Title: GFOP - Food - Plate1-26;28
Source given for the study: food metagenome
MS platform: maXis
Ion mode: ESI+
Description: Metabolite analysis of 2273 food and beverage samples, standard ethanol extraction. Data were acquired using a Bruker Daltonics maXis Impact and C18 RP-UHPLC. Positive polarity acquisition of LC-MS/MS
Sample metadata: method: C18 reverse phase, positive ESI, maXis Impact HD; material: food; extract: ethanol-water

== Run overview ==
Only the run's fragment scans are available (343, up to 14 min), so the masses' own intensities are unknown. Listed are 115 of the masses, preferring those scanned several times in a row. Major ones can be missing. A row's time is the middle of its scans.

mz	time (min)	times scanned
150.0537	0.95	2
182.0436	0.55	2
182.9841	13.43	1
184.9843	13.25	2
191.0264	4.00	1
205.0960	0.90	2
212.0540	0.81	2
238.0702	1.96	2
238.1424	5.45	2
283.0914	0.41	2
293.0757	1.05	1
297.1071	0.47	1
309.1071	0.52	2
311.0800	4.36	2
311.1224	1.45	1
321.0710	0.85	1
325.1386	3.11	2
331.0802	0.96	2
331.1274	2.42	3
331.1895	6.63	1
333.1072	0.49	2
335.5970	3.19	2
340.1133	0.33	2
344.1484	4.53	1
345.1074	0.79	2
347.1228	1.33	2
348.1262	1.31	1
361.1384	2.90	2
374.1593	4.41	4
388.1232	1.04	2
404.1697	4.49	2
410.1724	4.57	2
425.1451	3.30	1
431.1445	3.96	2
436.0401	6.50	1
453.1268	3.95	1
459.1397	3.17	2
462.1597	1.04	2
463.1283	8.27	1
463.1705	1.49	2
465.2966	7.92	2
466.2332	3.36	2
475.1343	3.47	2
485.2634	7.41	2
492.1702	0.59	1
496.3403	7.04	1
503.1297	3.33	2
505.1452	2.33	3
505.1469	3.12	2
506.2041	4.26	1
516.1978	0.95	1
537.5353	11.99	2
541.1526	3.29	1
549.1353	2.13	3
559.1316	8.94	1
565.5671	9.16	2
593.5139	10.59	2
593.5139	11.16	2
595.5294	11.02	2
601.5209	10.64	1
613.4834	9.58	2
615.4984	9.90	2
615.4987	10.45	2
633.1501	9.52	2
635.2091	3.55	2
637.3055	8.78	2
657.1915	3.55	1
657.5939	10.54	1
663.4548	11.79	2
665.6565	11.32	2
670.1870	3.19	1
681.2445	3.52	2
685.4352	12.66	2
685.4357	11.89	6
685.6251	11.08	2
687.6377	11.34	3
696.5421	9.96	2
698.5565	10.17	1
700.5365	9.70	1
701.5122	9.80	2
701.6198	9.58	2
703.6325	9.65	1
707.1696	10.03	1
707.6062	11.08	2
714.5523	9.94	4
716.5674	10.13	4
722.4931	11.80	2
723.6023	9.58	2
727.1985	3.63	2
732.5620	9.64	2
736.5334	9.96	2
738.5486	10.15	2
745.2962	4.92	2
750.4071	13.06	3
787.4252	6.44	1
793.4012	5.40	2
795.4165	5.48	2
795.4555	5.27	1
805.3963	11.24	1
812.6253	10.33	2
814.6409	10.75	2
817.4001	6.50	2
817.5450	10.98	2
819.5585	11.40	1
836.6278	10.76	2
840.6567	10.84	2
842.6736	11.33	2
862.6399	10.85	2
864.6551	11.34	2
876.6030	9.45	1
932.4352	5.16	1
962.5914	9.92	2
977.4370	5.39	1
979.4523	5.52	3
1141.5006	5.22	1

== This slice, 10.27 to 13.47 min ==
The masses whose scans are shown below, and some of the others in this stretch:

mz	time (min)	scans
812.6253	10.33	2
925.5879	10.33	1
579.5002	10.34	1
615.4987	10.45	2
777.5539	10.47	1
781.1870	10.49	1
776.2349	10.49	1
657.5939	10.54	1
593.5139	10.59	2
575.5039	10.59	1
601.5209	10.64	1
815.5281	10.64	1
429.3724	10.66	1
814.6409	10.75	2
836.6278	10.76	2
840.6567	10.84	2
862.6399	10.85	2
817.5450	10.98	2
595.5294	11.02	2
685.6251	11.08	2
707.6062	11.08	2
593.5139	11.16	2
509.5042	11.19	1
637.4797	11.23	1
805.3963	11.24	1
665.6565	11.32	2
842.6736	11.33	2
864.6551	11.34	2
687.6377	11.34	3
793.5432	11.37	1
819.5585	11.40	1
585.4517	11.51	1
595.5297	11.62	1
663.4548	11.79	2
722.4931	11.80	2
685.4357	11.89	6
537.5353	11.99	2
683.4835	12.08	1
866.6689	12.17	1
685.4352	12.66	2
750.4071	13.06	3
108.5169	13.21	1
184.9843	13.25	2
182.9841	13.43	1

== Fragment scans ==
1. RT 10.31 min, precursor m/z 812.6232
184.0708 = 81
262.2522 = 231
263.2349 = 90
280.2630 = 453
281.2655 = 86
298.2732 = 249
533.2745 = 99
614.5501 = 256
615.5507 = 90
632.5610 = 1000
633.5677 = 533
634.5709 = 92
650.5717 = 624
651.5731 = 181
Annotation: C46H86NO10+; most likely C46H85NO10 as [M+H]+. No structure assigned.
Peak assignments:
650.5717 = C40H76NO5+
633.5677 = C37H77O7+
632.5610 = C40H74NO4+
614.5501 = C40H72NO3+
298.2732 = C18H36NO2+
280.2630 = C18H34NO+
263.2349 = C18H31O+
262.2522 = C18H32N+

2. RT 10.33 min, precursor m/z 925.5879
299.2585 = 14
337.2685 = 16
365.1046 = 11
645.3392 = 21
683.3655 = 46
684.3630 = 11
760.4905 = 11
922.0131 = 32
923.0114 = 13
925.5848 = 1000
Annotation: Ion formula probably C49H86N2O12P+. This ion alone may not settle the call.
Peak assignments:
925.5848 = precursor
645.3392 = C32H54O11P+

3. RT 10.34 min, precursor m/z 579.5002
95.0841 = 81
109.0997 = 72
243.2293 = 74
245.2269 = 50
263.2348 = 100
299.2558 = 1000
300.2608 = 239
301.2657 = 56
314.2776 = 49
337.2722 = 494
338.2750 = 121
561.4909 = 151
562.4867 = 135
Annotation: C36H67O5+; most likely C36H66O5 as [M+H]+. No structure assigned.
Peak assignments:
337.2722 = C21H37O3+
299.2558 = C18H35O3+
263.2348 = C18H31O+
245.2269 = C18H29+
243.2293 = C15H31O2+
109.0997 = C8H13+
95.0841 = C7H11+

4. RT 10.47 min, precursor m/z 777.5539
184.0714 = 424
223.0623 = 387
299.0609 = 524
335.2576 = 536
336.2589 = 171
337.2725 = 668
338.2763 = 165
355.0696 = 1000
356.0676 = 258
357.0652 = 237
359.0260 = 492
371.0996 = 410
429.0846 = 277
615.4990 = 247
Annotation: Precursor loses C6H10O5 to 615.4990.

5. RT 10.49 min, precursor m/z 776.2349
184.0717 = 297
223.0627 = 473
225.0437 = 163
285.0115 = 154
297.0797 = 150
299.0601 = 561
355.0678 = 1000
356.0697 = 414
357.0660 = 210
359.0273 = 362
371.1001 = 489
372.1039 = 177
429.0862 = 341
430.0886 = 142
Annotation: Likely siloxane background ion.

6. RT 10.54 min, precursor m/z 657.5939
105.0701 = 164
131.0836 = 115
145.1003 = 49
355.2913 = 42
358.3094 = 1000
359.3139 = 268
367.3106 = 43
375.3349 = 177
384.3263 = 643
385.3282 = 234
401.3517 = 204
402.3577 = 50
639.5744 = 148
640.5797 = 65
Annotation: Ion formula probably C42H77N2O3+.
Peak assignments:
639.5744 = C42H75N2O2+ (H2O lost)
401.3517 = C26H45N2O+
384.3263 = C26H42NO+
375.3349 = C24H43N2O+
358.3094 = C24H40NO+
355.2913 = C20H39N2O3+
145.1003 = C11H13+
131.0836 = C10H11+
105.0701 = C8H9+

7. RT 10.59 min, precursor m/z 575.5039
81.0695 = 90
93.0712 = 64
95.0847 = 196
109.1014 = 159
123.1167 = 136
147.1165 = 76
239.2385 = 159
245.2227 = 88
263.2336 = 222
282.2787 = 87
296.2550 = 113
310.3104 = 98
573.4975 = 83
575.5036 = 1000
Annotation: Ion formula probably C37H67O4+. This scan alone may not settle the call.
Peak assignments:
263.2336 = C18H31O+
245.2227 = C18H29+
147.1165 = C11H15+
123.1167 = C9H15+
109.1014 = C8H13+
95.0847 = C7H11+
81.0695 = C6H9+

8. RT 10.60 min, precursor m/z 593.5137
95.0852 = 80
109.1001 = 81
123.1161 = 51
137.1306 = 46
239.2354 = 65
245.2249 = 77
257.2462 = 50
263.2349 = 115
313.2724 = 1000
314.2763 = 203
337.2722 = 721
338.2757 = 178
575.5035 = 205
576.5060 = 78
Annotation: Ion formula probably C37H69O5+.
Peak assignments:
575.5035 = C37H67O4+ (H2O lost)
337.2722 = C21H37O3+
313.2724 = C19H37O3+
263.2349 = C18H31O+
257.2462 = C16H33O2+
245.2249 = C18H29+
239.2354 = C16H31O+
137.1306 = C10H17+
123.1161 = C9H15+
109.1001 = C8H13+
95.0852 = C7H11+

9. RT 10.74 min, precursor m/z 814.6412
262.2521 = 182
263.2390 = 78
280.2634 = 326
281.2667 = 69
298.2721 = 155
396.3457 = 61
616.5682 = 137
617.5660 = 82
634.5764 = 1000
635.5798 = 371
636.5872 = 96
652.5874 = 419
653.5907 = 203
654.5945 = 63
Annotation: A weak lead: HexCer 40:2;O4, C46H87NO10, [M+H]+.
Peak assignments:
652.5874 = C40H78NO5+
636.5872 = C40H78NO4+
634.5764 = C40H76NO4+
616.5682 = C40H74NO3+
396.3457 = C24H46NO3+
298.2721 = C18H36NO2+
280.2634 = C18H34NO+
262.2521 = C18H32N+

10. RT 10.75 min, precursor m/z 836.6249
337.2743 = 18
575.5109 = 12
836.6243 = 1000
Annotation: Appears at about the same time as scan 9, and the two masses fit one molecule, C46H87NO10, as [M+H]+ there and [M+Na]+ here. Lipid HexCer 40:2;O4 (C46H87NO10, [M+Na]+); chains and positions are not fixed. This ion alone may not settle the call.

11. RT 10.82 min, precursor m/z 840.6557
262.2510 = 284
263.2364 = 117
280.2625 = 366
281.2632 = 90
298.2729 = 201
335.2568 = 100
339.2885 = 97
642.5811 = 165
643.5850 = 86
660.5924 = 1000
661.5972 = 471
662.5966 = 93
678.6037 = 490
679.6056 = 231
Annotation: Likely the lipid HexCer 42:3;O4 (C48H89NO10, [M+H]+).
Peak assignments:
678.6037 = C42H80NO5+
660.5924 = C42H78NO4+
643.5850 = C39H79O6+
642.5811 = C42H76NO3+
339.2885 = C21H39O3+
335.2568 = C21H35O3+
298.2729 = C18H36NO2+
280.2625 = C18H34NO+
263.2364 = C18H31O+
262.2510 = C18H32N+

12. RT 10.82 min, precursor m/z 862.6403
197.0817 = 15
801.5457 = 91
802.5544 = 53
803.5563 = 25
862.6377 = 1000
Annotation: Comes out with scan 11, and together they fit one molecule, C48H89NO10, as [M+H]+ there and [M+Na]+ here. That would make the ion C48H89NNaO10+.

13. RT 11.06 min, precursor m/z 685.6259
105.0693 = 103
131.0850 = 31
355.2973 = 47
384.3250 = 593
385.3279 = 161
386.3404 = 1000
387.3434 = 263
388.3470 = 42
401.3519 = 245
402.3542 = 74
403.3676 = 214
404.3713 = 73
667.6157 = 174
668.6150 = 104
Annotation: Ion formula probably C44H81N2O3+.
Peak assignments:
667.6157 = C44H79N2O2+ (H2O lost)
403.3676 = C26H47N2O+
401.3519 = C26H45N2O+
386.3404 = C26H44NO+
384.3250 = C26H42NO+
355.2973 = C25H39O+
105.0693 = C8H9+
Ranked candidates for C44H80N2O3 [M+H]+:
CCCCCCCCCCCCCCCCCC(=O)NCc1cccc(CNC(=O)CCCCCCCCCCC(O)CCCCCC)c1: 26%
other: 74%

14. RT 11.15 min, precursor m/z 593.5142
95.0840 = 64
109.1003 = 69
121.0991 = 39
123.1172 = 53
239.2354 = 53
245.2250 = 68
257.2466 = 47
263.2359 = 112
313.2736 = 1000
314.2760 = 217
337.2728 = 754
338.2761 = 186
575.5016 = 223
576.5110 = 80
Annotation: Ion formula probably C37H69O5+.
Peak assignments:
575.5016 = C37H67O4+ (H2O lost)
337.2728 = C21H37O3+
313.2736 = C19H37O3+
263.2359 = C18H31O+
257.2466 = C16H33O2+
245.2250 = C18H29+
239.2354 = C16H31O+
123.1172 = C9H15+
109.1003 = C8H13+
95.0840 = C7H11+

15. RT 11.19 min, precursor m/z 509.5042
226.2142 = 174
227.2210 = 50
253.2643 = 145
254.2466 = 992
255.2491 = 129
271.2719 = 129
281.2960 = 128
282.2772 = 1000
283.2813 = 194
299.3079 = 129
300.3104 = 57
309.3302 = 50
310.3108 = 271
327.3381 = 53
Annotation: [M+H]+ of C32H64N2O2; a weak lead is N-[2-(tetradecanoylamino)ethyl]hexadecanamide, CCCCCCCCCCCCCCCC(=O)NCCNC(=O)CCCCCCCCCCCCC or something close to it. Likely class: Fatty Acyls.
Peak assignments:
327.3381 = C20H43N2O+
310.3108 = C20H40NO+
282.2772 = C18H36NO+
281.2960 = C18H37N2+
271.2719 = C16H35N2O+
254.2466 = C16H32NO+
253.2643 = C16H33N2+
226.2142 = C14H28NO+

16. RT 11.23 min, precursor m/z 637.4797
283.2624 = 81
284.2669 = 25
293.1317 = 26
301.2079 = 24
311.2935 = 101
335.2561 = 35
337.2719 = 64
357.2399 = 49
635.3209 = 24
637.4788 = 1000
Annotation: C39H66NaO5+; most likely C39H66O5 as [M+Na]+. No structure assigned.
Peak assignments:
637.4788 = precursor
311.2935 = C20H39O2+
283.2624 = C18H35O2+

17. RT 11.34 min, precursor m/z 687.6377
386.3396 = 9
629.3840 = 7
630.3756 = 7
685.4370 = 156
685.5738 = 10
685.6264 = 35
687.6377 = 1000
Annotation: Composition C42H84N2NaO3+; not identified further. This ion alone may not settle the call.

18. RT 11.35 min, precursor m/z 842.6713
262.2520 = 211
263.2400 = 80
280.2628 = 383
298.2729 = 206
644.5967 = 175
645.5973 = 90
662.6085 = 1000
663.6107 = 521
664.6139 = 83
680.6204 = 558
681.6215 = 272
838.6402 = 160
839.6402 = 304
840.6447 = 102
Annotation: A weak lead: HexCer 42:2;O4, C48H91NO10, [M+H]+. This scan alone may not settle the call.
Peak assignments:
680.6204 = C42H82NO5+
662.6085 = C42H80NO4+
644.5967 = C42H78NO3+
298.2729 = C18H36NO2+
280.2628 = C18H34NO+
262.2520 = C18H32N+

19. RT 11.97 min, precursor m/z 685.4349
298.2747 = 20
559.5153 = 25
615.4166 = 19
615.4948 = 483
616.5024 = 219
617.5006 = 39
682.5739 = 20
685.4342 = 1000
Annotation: Ion formula probably C42H63NaO4P+. This ion alone may not settle the call.

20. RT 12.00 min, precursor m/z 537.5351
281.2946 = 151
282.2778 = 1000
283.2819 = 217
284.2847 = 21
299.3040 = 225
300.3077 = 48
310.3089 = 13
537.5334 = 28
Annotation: [M+H]+ of C34H68N2O2; a weak lead is N-[2-(hexadecanoylamino)ethyl]hexadecanamide, CCCCCCCCCCCCCCCC(=O)NCCNC(=O)CCCCCCCCCCCCCCC or something close to it.
Peak assignments:
537.5334 = precursor
299.3040 = C18H39N2O+
282.2778 = C18H36NO+
281.2946 = C18H37N2+

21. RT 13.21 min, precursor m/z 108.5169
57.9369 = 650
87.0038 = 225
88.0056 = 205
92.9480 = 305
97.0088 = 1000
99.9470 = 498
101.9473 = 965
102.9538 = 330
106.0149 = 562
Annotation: Likely inorganic or metal-containing ion. This scan alone may not settle the call.

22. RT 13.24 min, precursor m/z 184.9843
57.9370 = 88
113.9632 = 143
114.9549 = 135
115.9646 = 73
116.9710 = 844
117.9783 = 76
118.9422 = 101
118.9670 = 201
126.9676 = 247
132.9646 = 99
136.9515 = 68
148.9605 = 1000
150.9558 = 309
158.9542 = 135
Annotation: Likely inorganic or metal-containing ion.

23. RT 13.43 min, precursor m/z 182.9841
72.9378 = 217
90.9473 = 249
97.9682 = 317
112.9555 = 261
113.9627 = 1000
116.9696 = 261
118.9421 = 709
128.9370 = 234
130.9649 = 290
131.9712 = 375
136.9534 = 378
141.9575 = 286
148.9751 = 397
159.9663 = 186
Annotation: Likely inorganic or metal-containing ion.

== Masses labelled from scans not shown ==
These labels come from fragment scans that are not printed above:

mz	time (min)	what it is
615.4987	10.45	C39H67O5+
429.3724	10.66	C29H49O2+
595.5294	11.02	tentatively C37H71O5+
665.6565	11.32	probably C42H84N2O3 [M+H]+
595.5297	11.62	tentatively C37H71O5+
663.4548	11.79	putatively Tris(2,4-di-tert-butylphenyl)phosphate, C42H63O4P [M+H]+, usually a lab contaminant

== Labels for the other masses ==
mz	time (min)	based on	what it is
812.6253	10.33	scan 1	probably C46H85NO10 [M+H]+
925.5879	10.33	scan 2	tentatively C49H86N2O12P+
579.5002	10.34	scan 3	probably C36H66O5 [M+H]+
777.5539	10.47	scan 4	unlabelled
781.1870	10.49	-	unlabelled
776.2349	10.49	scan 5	probably a siloxane background ion
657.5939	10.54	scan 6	tentatively C42H77N2O3+
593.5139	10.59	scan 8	tentatively C37H69O5+
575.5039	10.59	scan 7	tentatively C37H67O4+
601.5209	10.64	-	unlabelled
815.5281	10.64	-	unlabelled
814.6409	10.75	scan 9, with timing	probably [M+H]+ of the molecule that gives 836.6278 (likely HexCer 40:2;O4)
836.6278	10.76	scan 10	likely HexCer 40:2;O4, C46H87NO10 [M+Na]+
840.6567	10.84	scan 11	likely HexCer 42:3;O4, C48H89NO10 [M+H]+
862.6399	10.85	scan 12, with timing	probably [M+Na]+ of the molecule that gives 840.6567 (likely HexCer 42:3;O4)
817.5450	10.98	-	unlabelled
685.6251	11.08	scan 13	tentatively C44H81N2O3+
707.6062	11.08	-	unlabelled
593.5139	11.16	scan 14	tentatively C37H69O5+
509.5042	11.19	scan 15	tentatively N-[2-(tetradecanoylamino)ethyl]hexadecanamide or an isomer, C32H64N2O2 [M+H]+, usually a lab contaminant
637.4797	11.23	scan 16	probably C39H66O5 [M+Na]+
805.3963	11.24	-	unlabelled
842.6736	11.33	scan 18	tentatively HexCer 42:2;O4, C48H91NO10 [M+H]+
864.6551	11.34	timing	probably [M+Na]+ of the molecule that gives 842.6736 (tentatively HexCer 42:2;O4)
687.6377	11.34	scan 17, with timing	probably [M+Na]+ of the molecule that gives 665.6565 (C42H84N2O3)
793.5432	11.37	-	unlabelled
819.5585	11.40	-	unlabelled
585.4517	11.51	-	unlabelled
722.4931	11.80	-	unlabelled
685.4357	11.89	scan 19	tentatively C42H63NaO4P+
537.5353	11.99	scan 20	tentatively N-[2-(hexadecanoylamino)ethyl]hexadecanamide or an isomer, C34H68N2O2 [M+H]+, usually a lab contaminant
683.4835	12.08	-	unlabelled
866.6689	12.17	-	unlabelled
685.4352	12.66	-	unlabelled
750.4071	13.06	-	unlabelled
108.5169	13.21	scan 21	probably an inorganic or metal-containing ion
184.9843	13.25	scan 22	probably an inorganic or metal-containing ion
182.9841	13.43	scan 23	probably an inorganic or metal-containing ion

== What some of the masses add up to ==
- At 10.76 min, 2 masses probably come from one molecule, likely HexCer 40:2;O4 (C46H87NO10): 836.6278 [M+Na]+ and 814.6409 [M+H]+.
- At 10.84 min, 2 masses probably come from one molecule, likely HexCer 42:3;O4 (C48H89NO10): 840.6567 [M+H]+ and 862.6399 [M+Na]+.
- At 11.32 min, 2 masses probably come from one molecule, C42H84N2O3: 665.6565 [M+H]+ and 687.6377 [M+Na]+.
- At 11.33 min, 2 masses probably come from one molecule, tentatively HexCer 42:2;O4 (C48H91NO10): 842.6736 [M+H]+ and 864.6551 [M+Na]+.